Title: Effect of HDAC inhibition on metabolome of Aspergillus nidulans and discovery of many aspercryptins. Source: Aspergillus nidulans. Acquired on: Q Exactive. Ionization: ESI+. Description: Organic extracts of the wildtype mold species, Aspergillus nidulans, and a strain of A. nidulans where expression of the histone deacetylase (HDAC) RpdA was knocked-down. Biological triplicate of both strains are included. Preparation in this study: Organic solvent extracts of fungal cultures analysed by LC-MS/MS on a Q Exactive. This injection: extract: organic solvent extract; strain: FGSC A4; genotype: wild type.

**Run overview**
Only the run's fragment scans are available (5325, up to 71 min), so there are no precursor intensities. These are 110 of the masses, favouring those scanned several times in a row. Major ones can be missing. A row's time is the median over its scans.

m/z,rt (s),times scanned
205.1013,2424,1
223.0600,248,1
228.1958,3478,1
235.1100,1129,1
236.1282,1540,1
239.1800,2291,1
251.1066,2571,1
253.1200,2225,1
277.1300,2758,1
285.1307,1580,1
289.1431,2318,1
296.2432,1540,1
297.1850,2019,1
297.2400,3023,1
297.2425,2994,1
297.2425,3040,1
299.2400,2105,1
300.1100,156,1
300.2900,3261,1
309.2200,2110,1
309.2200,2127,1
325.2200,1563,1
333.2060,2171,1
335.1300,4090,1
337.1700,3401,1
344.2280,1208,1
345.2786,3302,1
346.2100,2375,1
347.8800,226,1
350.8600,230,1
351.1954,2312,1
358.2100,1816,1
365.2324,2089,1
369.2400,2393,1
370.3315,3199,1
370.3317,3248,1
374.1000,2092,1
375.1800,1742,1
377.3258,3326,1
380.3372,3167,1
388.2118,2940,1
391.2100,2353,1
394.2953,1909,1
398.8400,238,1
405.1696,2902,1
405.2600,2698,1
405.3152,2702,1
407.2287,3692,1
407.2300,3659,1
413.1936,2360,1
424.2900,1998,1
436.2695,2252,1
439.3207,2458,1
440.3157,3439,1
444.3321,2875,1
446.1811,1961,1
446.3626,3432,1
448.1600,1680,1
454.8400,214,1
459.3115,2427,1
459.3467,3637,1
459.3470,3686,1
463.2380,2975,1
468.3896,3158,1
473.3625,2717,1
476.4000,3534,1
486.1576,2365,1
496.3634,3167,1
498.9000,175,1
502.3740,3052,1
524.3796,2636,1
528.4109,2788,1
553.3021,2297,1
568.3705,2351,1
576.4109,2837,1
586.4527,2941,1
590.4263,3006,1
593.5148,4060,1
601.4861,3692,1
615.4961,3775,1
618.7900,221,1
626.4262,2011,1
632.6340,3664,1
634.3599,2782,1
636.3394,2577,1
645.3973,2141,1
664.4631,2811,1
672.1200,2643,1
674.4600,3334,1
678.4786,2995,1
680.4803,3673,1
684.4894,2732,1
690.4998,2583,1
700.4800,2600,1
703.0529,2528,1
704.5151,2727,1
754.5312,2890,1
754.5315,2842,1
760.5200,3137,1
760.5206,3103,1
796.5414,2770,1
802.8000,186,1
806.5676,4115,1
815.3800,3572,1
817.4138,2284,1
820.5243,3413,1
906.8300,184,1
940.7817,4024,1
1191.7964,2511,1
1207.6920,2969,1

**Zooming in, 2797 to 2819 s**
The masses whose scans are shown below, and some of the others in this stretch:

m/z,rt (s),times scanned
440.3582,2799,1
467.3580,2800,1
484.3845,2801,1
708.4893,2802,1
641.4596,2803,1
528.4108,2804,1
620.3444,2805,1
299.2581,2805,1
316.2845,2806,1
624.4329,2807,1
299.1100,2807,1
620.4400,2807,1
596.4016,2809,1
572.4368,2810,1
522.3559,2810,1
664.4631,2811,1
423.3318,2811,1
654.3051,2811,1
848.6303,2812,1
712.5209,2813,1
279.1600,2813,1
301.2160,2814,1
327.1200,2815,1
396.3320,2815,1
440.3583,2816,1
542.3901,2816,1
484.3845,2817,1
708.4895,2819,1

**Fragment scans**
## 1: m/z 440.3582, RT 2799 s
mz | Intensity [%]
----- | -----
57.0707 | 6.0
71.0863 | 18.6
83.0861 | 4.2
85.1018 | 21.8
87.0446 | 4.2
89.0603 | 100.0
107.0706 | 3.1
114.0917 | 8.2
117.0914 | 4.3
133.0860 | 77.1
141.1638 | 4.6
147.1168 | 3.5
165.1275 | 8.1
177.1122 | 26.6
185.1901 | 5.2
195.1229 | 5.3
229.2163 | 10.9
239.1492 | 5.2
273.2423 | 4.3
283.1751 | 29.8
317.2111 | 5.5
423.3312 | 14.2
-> C22H50NO7+; most likely C22H46O7 as [M+NH4]+. No structure assigned. Confidence 0.96.
Possible structures for C22H46O7 [M+NH4]+ (probability):
  CCCCCCCCCCOCCOCCOCCOCCOCCOCCO 0.45
  CC(C)CCCCCCCOCCOCCOCCOCCOCCOCCO 0.06
  none of these 0.49
Peak assignments:
  57.0707 = C4H9+
  71.0863 = C5H11+
  83.0861 = C6H11+
  85.1018 = C6H13+
  87.0446 = C4H7O2+
  89.0603 = C4H9O2+
  117.0914 = C6H13O2+
  133.0860 = C6H13O3+
  141.1638 = C10H21+
  165.1275 = C11H17O+
  177.1122 = C8H17O4+
  185.1901 = C12H25O+
  195.1229 = C8H19O5+
  229.2163 = C14H29O2+
  239.1492 = C10H23O6+
  283.1751 = C12H27O7+
  423.3312 = C22H47O7+

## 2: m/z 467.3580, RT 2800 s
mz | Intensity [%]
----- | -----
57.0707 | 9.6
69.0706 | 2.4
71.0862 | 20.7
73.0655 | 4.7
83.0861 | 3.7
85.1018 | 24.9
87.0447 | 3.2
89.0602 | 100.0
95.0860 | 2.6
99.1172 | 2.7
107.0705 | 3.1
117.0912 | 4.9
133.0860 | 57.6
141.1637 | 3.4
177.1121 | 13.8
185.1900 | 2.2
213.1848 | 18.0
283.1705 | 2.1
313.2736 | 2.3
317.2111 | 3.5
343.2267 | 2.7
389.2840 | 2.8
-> C24H51O8+; most likely C24H50O8 as [M+H]+. No structure assigned. Confidence 0.95.
Possible structures for C24H50O8 [M+H]+ (probability):
  CCCCCCCCCCOCCOCCOCCOCCOCCOCCOCCO 0.47
  none of these 0.53
Peak assignments:
  57.0707 = C4H9+
  71.0862 = C5H11+
  73.0655 = C4H9O+
  85.1018 = C6H13+
  89.0602 = C4H9O2+
  117.0912 = C6H13O2+
  133.0860 = C6H13O3+
  177.1121 = C8H17O4+
  213.1848 = C13H25O2+

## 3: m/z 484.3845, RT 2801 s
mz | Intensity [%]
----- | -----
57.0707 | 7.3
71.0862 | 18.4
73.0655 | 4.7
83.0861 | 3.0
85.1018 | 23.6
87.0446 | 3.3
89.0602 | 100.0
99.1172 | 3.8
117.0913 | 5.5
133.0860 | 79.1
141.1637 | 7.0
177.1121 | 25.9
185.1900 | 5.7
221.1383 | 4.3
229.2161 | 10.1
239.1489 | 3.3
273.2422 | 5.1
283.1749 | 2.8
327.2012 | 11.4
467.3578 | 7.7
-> Elutes with scan 2, and the two masses fit one molecule, C24H50O8, as [M+H]+ there and [M+NH4]+ here. [M+NH4]+ of C24H50O8; a weak lead is CCCCCCCCCCOCCOCCOCCOCCOCCOCCOCCO or something close to it. Confidence 0.68. Likely class: Organooxygen compounds.
Peak assignments:
  57.0707 = C4H9+
  71.0862 = C5H11+
  73.0655 = C4H9O+
  85.1018 = C6H13+
  89.0602 = C4H9O2+
  117.0913 = C6H13O2+
  133.0860 = C6H13O3+
  141.1637 = C10H21+
  177.1121 = C8H17O4+
  185.1900 = C12H25O+
  221.1383 = C10H21O5+
  229.2161 = C14H29O2+
  327.2012 = C14H31O8+
  467.3578 = C24H51O8+

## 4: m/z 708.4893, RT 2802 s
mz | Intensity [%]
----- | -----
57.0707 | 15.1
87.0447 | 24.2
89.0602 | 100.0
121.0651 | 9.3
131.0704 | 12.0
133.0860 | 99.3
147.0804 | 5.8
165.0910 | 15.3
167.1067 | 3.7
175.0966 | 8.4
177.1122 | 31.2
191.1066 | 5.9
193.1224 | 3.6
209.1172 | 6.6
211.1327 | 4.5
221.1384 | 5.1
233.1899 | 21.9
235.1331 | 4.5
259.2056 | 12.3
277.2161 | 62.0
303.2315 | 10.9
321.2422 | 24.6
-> Tentatively Octoxynol-11, CC(C)(C)CC(C)(C)c1ccc(OCCOCCOCCOCCOCCOCCOCCOCCOCCOCCOCCO)cc1 (C36H66O12, [M+NH4]+). Confidence 0.57.
Possible structures for C36H66O12 [M+NH4]+ (probability):
  Octoxynol-11, CC(C)(C)CC(C)(C)c1ccc(OCCOCCOCCOCCOCCOCCOCCOCCOCCOCCOCCO)cc1 0.57
  CCCCCCCCc1ccc(OCCOCCOCCOCCOCCOCCOCCOCCOCCOCCOCCO)cc1 0.08
  none of these 0.35
Peak assignments:
  57.0707 = C4H9+
  87.0447 = C4H7O2+
  89.0602 = C4H9O2+
  121.0651 = C8H9O+
  131.0704 = C6H11O3+
  133.0860 = C6H13O3+
  147.0804 = C10H11O+
  165.0910 = C10H13O2+
  175.0966 = C8H15O4+
  177.1122 = C8H17O4+
  191.1066 = C12H15O2+
  209.1172 = C12H17O3+
  211.1327 = C12H19O3+
  221.1384 = C10H21O5+
  233.1899 = C16H25O+
  235.1331 = C14H19O3+
  259.2056 = C18H27O+
  277.2161 = C18H29O2+
  321.2422 = C20H33O3+

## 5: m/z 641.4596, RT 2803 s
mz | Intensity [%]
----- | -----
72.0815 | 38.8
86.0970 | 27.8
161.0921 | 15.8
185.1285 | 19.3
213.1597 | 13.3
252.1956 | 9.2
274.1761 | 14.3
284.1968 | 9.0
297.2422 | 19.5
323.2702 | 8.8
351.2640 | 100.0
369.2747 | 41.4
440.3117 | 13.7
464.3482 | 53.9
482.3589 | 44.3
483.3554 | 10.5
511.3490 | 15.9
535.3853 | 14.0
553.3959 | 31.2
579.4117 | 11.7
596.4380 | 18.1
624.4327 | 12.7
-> C32H61N6O7+; most likely C32H57N5O7 as [M+NH4]+. No structure assigned. Confidence 1.00. Likely class: Peptidomimetics.
Possible structures for C32H57N5O7 [M+NH4]+ (probability):
  emericellamide F, CCCCCCCCC(C)C1CC(=O)NCC(=O)NC(C(C)C)C(=O)NC(CC(C)C)C(=O)NC(C)C(=O)NC(C)C(=O)O1 0.07
  emericellamide E, CCCCCCCCCC1OC(=O)C(C)NC(=O)C(C)NC(=O)C(CC(C)C)NC(=O)C(C(C)C)NC(=O)CNC(=O)C1C 0.03
  none of these 0.90
Peak assignments:
  72.0815 = C4H10N+
  86.0970 = C5H12N+
  161.0921 = C6H13N2O3+
  185.1285 = C9H17N2O2+
  213.1597 = C11H21N2O2+
  252.1956 = C15H26NO2+
  274.1761 = C12H24N3O4+
  284.1968 = C14H26N3O3+
  323.2702 = C19H35N2O2+
  483.3554 = C25H47N4O5+
  511.3490 = C26H47N4O6+
  535.3853 = C29H51N4O5+
  553.3959 = C29H53N4O6+
  579.4117 = C31H55N4O6+
  596.4380 = C31H58N5O6+
  624.4327 = C32H58N5O7+

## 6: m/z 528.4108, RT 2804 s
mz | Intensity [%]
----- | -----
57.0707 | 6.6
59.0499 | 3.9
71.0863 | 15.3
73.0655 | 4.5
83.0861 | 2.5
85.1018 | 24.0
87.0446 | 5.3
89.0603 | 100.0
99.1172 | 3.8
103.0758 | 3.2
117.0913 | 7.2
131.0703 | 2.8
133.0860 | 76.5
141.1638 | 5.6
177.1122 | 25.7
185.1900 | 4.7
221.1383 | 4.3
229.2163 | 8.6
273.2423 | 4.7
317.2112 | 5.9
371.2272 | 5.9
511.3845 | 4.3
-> [M+NH4]+ of C26H54O9; probably CCCCCCCCCCOCCOCCOCCOCCOCCOCCOCCOCCO or a near isomer. Confidence 0.71. Likely class: Organooxygen compounds.
Peak assignments:
  57.0707 = C4H9+
  71.0863 = C5H11+
  73.0655 = C4H9O+
  85.1018 = C6H13+
  87.0446 = C4H7O2+
  89.0603 = C4H9O2+
  117.0913 = C6H13O2+
  133.0860 = C6H13O3+
  141.1638 = C10H21+
  177.1122 = C8H17O4+
  185.1900 = C12H25O+
  221.1383 = C10H21O5+
  229.2163 = C14H29O2+
  273.2423 = C16H33O3+
  371.2272 = C16H35O9+
  511.3845 = C26H55O9+

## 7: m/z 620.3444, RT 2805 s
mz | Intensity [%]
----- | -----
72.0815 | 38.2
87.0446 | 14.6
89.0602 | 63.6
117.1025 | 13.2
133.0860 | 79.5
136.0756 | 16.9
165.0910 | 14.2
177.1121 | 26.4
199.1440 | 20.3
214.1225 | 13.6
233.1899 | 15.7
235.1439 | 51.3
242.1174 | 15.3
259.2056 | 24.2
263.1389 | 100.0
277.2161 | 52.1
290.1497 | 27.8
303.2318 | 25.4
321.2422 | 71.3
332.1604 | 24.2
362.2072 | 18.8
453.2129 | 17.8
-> C34H46N5O6+; most likely C34H45N5O6 as [M+H]+. No structure assigned. This scan alone may not settle the call. Confidence 0.77.
Peak assignments:
  72.0815 = C4H10N+
  87.0446 = C4H7O2+
  117.1025 = C5H13N2O+
  136.0756 = C8H10NO+
  165.0910 = C10H13O2+
  199.1440 = C10H19N2O2+
  214.1225 = C14H16NO+
  233.1899 = C16H25O+
  235.1439 = C13H19N2O2+
  242.1174 = C15H16NO2+
  259.2056 = C18H27O+
  263.1389 = C14H19N2O3+
  277.2161 = C18H29O2+
  290.1497 = C15H20N3O3+
  332.1604 = C17H22N3O4+
  362.2072 = C19H28N3O4+
  453.2129 = C24H29N4O5+

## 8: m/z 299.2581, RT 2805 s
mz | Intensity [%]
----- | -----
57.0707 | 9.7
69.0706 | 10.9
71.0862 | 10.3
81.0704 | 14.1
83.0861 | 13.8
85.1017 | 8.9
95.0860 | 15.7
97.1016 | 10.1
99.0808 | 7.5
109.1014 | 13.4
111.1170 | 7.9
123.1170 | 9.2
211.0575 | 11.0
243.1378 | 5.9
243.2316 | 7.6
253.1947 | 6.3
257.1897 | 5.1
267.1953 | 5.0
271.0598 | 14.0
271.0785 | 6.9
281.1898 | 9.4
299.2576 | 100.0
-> The ion is C18H35O3+. Confidence 1.00.
Possible structures (probability):
  FA 18:1+1O, CCCCCCCCC1OC1CCCCCCCC(=O)O as [M+H]+ 0.10
  9,10-Dihydroxystearic acid, CCCCCCCCC(O)C(O)CCCCCCCC(=O)O as [M+H-H2O]+ 0.04
  none of these 0.86
Peak assignments:
  57.0707 = C4H9+
  69.0706 = C5H9+
  71.0862 = C5H11+
  81.0704 = C6H9+
  83.0861 = C6H11+
  85.1017 = C6H13+
  95.0860 = C7H11+
  97.1016 = C7H13+
  99.0808 = C6H11O+
  109.1014 = C8H13+
  111.1170 = C8H15+
  123.1170 = C9H15+
  243.2316 = C15H31O2+
  299.2576 = C18H35O3+ precursor

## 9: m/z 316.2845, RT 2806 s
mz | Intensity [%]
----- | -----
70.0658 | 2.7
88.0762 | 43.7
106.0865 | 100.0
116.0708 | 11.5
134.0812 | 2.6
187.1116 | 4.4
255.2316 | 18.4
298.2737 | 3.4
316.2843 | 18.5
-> [M+H]+ of C18H37NO3; probably N,N-bis(2-hydroxyethyl)tetradecanamide, CCCCCCCCCCCCCC(=O)N(CCO)CCO or a near isomer. Confidence 0.72.
Peak assignments:
  88.0762 = C4H10NO+
  106.0865 = C4H12NO2+
  116.0708 = C5H10NO2+
  255.2316 = C16H31O2+
  316.2843 = C18H38NO3+ precursor

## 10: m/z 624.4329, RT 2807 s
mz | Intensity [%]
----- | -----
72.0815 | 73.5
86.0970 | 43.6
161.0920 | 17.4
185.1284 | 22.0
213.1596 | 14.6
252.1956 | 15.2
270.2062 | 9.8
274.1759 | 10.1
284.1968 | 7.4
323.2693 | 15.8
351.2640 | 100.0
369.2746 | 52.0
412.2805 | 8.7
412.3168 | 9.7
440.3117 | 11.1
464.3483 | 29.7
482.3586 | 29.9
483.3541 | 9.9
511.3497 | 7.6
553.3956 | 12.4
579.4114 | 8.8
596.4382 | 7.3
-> [M+H]+ of C32H57N5O7; a weak lead is emericellamide F, CCCCCCCCC(C)C1CC(=O)NCC(=O)NC(C(C)C)C(=O)NC(CC(C)C)C(=O)NC(C)C(=O)NC(C)C(=O)O1 or something close to it. Confidence 0.51. Likely class: Peptidomimetics.
Possible structures for C32H57N5O7 [M+H]+ (probability):
  emericellamide F, CCCCCCCCC(C)C1CC(=O)NCC(=O)NC(C(C)C)C(=O)NC(CC(C)C)C(=O)NC(C)C(=O)NC(C)C(=O)O1 0.24
  emericellamide E, CCCCCCCCCC1OC(=O)C(C)NC(=O)C(C)NC(=O)C(CC(C)C)NC(=O)C(C(C)C)NC(=O)CNC(=O)C1C 0.11
  none of these 0.65
Peak assignments:
  72.0815 = C4H10N+
  86.0970 = C5H12N+
  161.0920 = C6H13N2O3+
  185.1284 = C9H17N2O2+
  213.1596 = C11H21N2O2+
  252.1956 = C15H26NO2+
  270.2062 = C15H28NO3+
  274.1759 = C12H24N3O4+
  284.1968 = C14H26N3O3+
  323.2693 = C19H35N2O2+
  412.2805 = C21H38N3O5+
  412.3168 = C22H42N3O4+
  440.3117 = C23H42N3O5+
  464.3483 = C26H46N3O4+
  482.3586 = C26H48N3O5+
  483.3541 = C25H47N4O5+
  511.3497 = C26H47N4O6+
  553.3956 = C29H53N4O6+
  579.4114 = C31H55N4O6+
  596.4382 = C31H58N5O6+

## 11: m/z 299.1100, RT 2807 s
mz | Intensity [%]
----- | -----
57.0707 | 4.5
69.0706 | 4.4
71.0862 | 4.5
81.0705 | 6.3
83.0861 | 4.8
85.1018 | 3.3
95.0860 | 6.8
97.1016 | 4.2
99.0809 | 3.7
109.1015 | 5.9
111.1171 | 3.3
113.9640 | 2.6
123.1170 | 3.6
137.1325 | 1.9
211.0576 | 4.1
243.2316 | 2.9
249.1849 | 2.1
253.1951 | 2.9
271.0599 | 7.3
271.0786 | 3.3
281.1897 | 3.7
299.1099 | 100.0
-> Tentative composition C12H20NaO7+. This ion alone may not settle the call. Confidence 0.69.
Peak assignments:
  57.0707 = C4H9+
  69.0706 = C5H9+
  71.0862 = C5H11+
  81.0705 = C6H9+
  83.0861 = C6H11+
  85.1018 = C6H13+
  95.0860 = C7H11+
  97.1016 = C7H13+
  99.0809 = C6H11O+
  109.1015 = C8H13+
  111.1171 = C8H15+
  123.1170 = C9H15+
  137.1325 = C10H17+
  211.0576 = C8H12NaO5+
  271.0786 = C10H16NaO7+
  299.1099 = C12H20NaO7+ precursor

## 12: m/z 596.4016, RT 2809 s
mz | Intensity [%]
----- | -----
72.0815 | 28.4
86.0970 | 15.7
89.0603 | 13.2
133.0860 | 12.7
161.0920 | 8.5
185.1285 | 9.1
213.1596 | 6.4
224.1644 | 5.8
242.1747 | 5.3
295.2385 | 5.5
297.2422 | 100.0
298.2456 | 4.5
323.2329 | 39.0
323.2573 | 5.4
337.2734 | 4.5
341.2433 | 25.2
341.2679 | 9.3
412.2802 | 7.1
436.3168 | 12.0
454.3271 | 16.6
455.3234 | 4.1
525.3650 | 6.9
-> C30H54N5O7+; most likely C30H53N5O7 as [M+H]+. No structure assigned. Confidence 0.85.
Peak assignments:
  72.0815 = C4H10N+
  86.0970 = C5H12N+
  161.0920 = C6H13N2O3+
  185.1285 = C9H17N2O2+
  213.1596 = C11H21N2O2+
  224.1644 = C13H22NO2+
  295.2385 = C17H31N2O2+
  323.2329 = C18H31N2O3+
  412.2802 = C21H38N3O5+
  436.3168 = C24H42N3O4+
  454.3271 = C24H44N3O5+
  455.3234 = C23H43N4O5+
  525.3650 = C27H49N4O6+

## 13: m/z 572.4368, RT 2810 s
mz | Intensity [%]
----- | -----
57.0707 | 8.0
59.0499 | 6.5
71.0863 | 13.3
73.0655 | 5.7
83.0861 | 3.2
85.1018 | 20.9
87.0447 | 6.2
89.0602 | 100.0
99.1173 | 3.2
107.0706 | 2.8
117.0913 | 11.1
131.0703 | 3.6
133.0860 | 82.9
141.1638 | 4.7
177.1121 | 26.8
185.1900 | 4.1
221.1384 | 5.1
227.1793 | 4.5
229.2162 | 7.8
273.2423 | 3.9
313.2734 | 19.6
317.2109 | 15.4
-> [M+NH4]+ of C28H58O10; a weak lead is CCCCCCCCCCOCCOCCOCCOCCOCCOCCOCCOCCOCCO or something close to it. Confidence 0.52.
Peak assignments:
  57.0707 = C4H9+
  59.0499 = C3H7O+
  71.0863 = C5H11+
  73.0655 = C4H9O+
  85.1018 = C6H13+
  87.0447 = C4H7O2+
  89.0602 = C4H9O2+
  117.0913 = C6H13O2+
  133.0860 = C6H13O3+
  141.1638 = C10H21+
  177.1121 = C8H17O4+
  185.1900 = C12H25O+
  221.1384 = C10H21O5+
  227.1793 = C17H23+
  229.2162 = C14H29O2+
  313.2734 = C19H37O3+

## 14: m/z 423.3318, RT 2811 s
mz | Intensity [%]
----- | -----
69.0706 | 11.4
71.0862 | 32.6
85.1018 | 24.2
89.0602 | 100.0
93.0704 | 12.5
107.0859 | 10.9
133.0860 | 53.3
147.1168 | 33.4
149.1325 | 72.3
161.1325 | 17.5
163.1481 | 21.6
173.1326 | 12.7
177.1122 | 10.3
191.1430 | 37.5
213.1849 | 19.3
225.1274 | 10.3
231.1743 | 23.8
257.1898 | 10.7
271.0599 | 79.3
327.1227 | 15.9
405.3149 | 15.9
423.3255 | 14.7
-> Tentative composition C22H47O7+. This ion alone may not settle the call. Confidence 0.87.
Peak assignments:
  69.0706 = C5H9+
  71.0862 = C5H11+
  85.1018 = C6H13+
  89.0602 = C4H9O2+
  93.0704 = C7H9+
  107.0859 = C8H11+
  133.0860 = C6H13O3+
  147.1168 = C11H15+
  149.1325 = C11H17+
  161.1325 = C12H17+
  163.1481 = C12H19+
  173.1326 = C13H17+
  177.1122 = C8H17O4+
  191.1430 = C13H19O+
  213.1849 = C13H25O2+
  231.1743 = C16H23O+

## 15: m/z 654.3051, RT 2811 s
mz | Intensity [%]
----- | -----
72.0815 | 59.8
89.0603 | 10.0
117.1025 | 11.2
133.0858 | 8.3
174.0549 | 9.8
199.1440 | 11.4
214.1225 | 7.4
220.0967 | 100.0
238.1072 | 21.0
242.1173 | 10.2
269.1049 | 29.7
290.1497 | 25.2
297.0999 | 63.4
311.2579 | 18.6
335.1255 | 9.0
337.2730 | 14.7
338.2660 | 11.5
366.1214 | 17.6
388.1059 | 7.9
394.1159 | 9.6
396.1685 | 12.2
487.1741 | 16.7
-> Tentative composition C34H45ClN5O6+. Confidence 0.59.
Peak assignments:
  72.0815 = C4H10N+
  117.1025 = C5H13N2O+
  199.1440 = C10H19N2O2+
  214.1225 = C14H16NO+
  290.1497 = C15H20N3O3+
  338.2660 = C15H36N3O5+
  388.1059 = C19H19ClN3O4+
  394.1159 = C19H16N5O5+
  487.1741 = C24H28ClN4O5+

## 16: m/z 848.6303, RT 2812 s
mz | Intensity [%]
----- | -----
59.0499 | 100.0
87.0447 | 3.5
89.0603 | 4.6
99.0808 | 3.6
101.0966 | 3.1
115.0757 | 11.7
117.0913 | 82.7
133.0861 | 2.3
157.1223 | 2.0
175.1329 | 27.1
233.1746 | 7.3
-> Likely CC(O)COC(C)COC(C)COC(C)COC(C)COC(C)COC(C)COC(C)COC(C)COC(C)COC(C)COC(C)COC(C)COC(C)CO (C42H86O15, [M+NH4]+). Confidence 0.79.
Possible structures for C42H86O15 [M+NH4]+ (probability):
  CC(O)COC(C)COC(C)COC(C)COC(C)COC(C)COC(C)COC(C)COC(C)COC(C)COC(C)COC(C)COC(C)COC(C)CO 0.79
  none of these 0.21
Peak assignments:
  59.0499 = C3H7O+
  89.0603 = C4H9O2+ (*COC(C)CO)
  115.0757 = C6H11O2+
  117.0913 = C6H13O2+
  175.1329 = C9H19O3+
  233.1746 = C12H25O4+

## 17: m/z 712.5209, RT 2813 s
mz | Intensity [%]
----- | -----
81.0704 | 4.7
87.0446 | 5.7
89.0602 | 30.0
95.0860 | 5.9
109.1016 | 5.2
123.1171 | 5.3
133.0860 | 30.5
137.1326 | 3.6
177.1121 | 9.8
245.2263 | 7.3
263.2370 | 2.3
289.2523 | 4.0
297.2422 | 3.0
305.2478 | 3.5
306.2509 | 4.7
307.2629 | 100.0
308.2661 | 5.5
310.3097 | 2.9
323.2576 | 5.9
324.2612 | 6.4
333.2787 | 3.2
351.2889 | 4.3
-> C36H74NO12+; most likely C36H70O12 as [M+NH4]+. No structure assigned. Confidence 0.82.
Possible structures for C36H70O12 [M+NH4]+ (probability):
  CCCCCCC(O)CC=CCCCCCCCC(=O)OCCOCCOCCOCCOCCOCCOCCOCCOCCO (in silico) 0.10
  none of these 0.90
Peak assignments:
  81.0704 = C6H9+
  87.0446 = C4H7O2+
  89.0602 = C4H9O2+
  95.0860 = C7H11+
  109.1016 = C8H13+
  123.1171 = C9H15+
  133.0860 = C6H13O3+
  177.1121 = C8H17O4+
  245.2263 = C18H29+
  307.2629 = C20H35O2+

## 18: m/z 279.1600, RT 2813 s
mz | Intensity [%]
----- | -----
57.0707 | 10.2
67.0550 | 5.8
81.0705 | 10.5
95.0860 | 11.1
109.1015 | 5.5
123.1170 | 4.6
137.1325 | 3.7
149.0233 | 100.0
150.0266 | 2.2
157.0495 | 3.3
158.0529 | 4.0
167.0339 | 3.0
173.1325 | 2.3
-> C16H23O4+; most likely C16H22O4 as [M+H]+. No structure assigned. Confidence 0.96.
Peak assignments:
  57.0707 = C4H9+
  67.0550 = C5H7+
  81.0705 = C6H9+
  95.0860 = C7H11+
  109.1015 = C8H13+
  123.1170 = C9H15+
  149.0233 = C8H5O3+

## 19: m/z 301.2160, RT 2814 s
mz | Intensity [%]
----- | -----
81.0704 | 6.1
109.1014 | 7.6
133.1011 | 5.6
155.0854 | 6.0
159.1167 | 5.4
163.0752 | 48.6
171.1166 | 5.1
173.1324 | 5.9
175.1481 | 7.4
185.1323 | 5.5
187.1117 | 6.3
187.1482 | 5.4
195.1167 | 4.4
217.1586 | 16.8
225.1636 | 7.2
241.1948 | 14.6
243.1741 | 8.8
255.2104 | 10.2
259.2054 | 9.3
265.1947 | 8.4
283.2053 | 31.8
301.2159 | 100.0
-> The ion is C20H29O2+. Confidence 1.00.
Peak assignments:
  81.0704 = C6H9+
  109.1014 = C8H13+
  133.1011 = C10H13+
  155.0854 = C12H11+
  159.1167 = C12H15+
  163.0752 = C10H11O2+
  171.1166 = C13H15+
  173.1324 = C13H17+
  175.1481 = C13H19+
  185.1323 = C14H17+
  187.1117 = C13H15O+
  187.1482 = C14H19+
  217.1586 = C15H21O+
  225.1636 = C17H21+
  241.1948 = C18H25+
  243.1741 = C17H23O+
  259.2054 = C18H27O+
  301.2159 = C20H29O2+ precursor

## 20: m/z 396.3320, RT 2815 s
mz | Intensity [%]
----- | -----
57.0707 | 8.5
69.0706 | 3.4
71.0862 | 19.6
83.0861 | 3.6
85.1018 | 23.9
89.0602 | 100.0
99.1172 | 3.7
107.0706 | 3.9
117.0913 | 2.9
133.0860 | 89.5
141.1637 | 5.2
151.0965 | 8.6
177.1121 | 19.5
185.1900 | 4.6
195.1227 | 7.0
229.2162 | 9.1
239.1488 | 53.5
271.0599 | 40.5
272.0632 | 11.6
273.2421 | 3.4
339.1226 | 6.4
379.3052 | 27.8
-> C20H46NO6+; most likely C20H42O6 as [M+NH4]+. No structure assigned. Confidence 0.97. Likely class: Organooxygen compounds.
Possible structures for C20H42O6 [M+NH4]+ (probability):
  2-[2-[2-[2-(2-decoxyethoxy)ethoxy]ethoxy]ethoxy]ethanol, CCCCCCCCCCOCCOCCOCCOCCOCCO 0.52
  CCCCC(C)CCCCOCCOCCOCCOCCOCCO 0.06
  CCCCCCC(C)CCOCCOCCOCCOCCOCCO 0.05
  CC(C)CCCCCCCOCCOCCOCCOCCOCCO 0.04
  CCCCCC(C)CCCOCCOCCOCCOCCOCCO 0.04
  none of these 0.29
Peak assignments:
  57.0707 = C4H9+
  71.0862 = C5H11+
  85.1018 = C6H13+
  89.0602 = C4H9O2+
  133.0860 = C6H13O3+
  141.1637 = C10H21+
  151.0965 = C6H15O4+
  177.1121 = C8H17O4+
  185.1900 = C12H25O+
  195.1227 = C8H19O5+
  239.1488 = C10H23O6+
  379.3052 = C20H43O6+

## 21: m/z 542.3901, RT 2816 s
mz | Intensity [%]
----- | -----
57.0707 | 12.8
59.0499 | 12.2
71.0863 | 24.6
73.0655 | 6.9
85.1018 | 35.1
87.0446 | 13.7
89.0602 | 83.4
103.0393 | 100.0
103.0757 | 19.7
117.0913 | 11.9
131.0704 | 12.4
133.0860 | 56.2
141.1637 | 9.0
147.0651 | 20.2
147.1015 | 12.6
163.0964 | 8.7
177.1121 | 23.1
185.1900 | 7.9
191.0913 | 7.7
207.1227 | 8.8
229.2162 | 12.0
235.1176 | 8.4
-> [M+NH4]+ of C26H52O10; a weak lead is CCCCCCCCCCOCCOCCOCCOCCOCCOCCOCCOCC(=O)O or something close to it. Confidence 0.68.
Peak assignments:
  57.0707 = C4H9+
  59.0499 = C3H7O+
  71.0863 = C5H11+
  73.0655 = C4H9O+
  85.1018 = C6H13+
  87.0446 = C4H7O2+
  89.0602 = C4H9O2+
  103.0393 = C4H7O3+
  103.0757 = C5H11O2+
  117.0913 = C6H13O2+
  131.0704 = C6H11O3+
  133.0860 = C6H13O3+
  141.1637 = C10H21+
  147.0651 = C6H11O4+
  147.1015 = C7H15O3+
  163.0964 = C7H15O4+
  177.1121 = C8H17O4+
  185.1900 = C12H25O+
  191.0913 = C8H15O5+
  207.1227 = C9H19O5+
  229.2162 = C14H29O2+
  235.1176 = C10H19O6+

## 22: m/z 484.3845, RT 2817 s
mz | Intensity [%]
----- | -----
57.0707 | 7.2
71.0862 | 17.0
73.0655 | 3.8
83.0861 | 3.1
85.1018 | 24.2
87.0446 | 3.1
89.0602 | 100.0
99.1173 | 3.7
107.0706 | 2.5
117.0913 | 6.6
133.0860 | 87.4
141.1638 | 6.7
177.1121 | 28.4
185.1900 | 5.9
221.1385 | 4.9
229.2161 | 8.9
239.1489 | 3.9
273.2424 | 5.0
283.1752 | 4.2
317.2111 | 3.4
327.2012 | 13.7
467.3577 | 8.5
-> [M+NH4]+ of C24H50O8; a weak lead is CCCCCCCCCCOCCOCCOCCOCCOCCOCCOCCO or something close to it. Confidence 0.68.
Peak assignments:
  57.0707 = C4H9+
  71.0862 = C5H11+
  85.1018 = C6H13+
  89.0602 = C4H9O2+
  117.0913 = C6H13O2+
  133.0860 = C6H13O3+
  141.1638 = C10H21+
  177.1121 = C8H17O4+
  185.1900 = C12H25O+
  221.1385 = C10H21O5+
  229.2161 = C14H29O2+
  283.1752 = C12H27O7+
  327.2012 = C14H31O8+
  467.3577 = C24H51O8+

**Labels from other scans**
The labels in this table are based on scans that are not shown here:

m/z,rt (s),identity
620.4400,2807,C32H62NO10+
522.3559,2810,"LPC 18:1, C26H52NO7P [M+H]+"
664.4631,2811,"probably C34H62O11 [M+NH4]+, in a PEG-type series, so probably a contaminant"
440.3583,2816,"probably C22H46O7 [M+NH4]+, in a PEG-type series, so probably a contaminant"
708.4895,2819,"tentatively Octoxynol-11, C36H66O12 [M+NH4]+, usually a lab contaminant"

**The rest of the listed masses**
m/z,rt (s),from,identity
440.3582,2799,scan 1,"probably C22H46O7 [M+NH4]+, in a PEG-type series, so probably a contaminant"
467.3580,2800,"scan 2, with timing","probably [M+H]+ of the molecule that gives 484.3845 (tentatively CCCCCCCCCCOCCOCCOCCOCCOCCOCCOCCO or an isomer), usually a lab contaminant"
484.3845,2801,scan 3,"tentatively CCCCCCCCCCOCCOCCOCCOCCOCCOCCOCCO or an isomer, C24H50O8 [M+NH4]+, usually a lab contaminant"
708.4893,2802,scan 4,"tentatively Octoxynol-11, C36H66O12 [M+NH4]+, usually a lab contaminant"
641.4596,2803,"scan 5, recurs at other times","probably C32H57N5O7 [M+NH4]+ (perhaps background, or a peak's tail)"
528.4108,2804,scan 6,"likely CCCCCCCCCCOCCOCCOCCOCCOCCOCCOCCOCCO or an isomer, C26H54O9 [M+NH4]+, usually a lab contaminant"
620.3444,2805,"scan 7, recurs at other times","probably C34H45N5O6 [M+H]+ (perhaps background, or a peak's tail)"
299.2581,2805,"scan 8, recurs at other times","C18H35O3+ (perhaps background, or a peak's tail)"
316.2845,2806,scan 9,"likely N,N-bis(2-hydroxyethyl)tetradecanamide or an isomer, C18H37NO3 [M+H]+, usually a lab contaminant"
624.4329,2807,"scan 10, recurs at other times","tentatively emericellamide F or an isomer, C32H57N5O7 [M+H]+ (perhaps background, or a peak's tail)"
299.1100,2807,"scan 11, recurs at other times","tentatively C12H20NaO7+ (perhaps background, or a peak's tail)"
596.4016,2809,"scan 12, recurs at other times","probably C30H53N5O7 [M+H]+ (perhaps background, or a peak's tail)"
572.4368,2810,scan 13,"tentatively CCCCCCCCCCOCCOCCOCCOCCOCCOCCOCCOCCOCCO or an isomer, C28H58O10 [M+NH4]+, usually a lab contaminant"
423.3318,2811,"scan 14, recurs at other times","tentatively C22H47O7+ (perhaps background, or a peak's tail)"
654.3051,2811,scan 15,tentatively C34H45ClN5O6+
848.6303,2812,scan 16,"likely CC(O)COC(C)COC(C)COC(C)COC(C)COC(C)COC(C)COC(C)COC(C)COC(C)COC(C)COC(C)COC(C)COC(C)CO, C42H86O15 [M+NH4]+, usually a lab contaminant"
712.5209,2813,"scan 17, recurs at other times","probably C36H70O12 [M+NH4]+ (perhaps background, or a peak's tail)"
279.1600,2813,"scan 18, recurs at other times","probably C16H22O4 [M+H]+ (perhaps background, or a peak's tail)"
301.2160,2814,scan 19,C20H29O2+
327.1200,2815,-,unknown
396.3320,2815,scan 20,"probably C20H42O6 [M+NH4]+, in a PEG-type series, so probably a contaminant"
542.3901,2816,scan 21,"tentatively CCCCCCCCCCOCCOCCOCCOCCOCCOCCOCCOCC(=O)O or an isomer, C26H52O10 [M+NH4]+, usually a lab contaminant"
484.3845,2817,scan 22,"tentatively CCCCCCCCCCOCCOCCOCCOCCOCCOCCOCCO or an isomer, C24H50O8 [M+NH4]+, usually a lab contaminant"

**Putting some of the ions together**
- At 2801 s, 2 masses probably come from one molecule, tentatively CCCCCCCCCCOCCOCCOCCOCCOCCOCCOCCO or an isomer (C24H50O8), usually a lab contaminant: 484.3845 [M+NH4]+ and 467.3580 [M+H]+.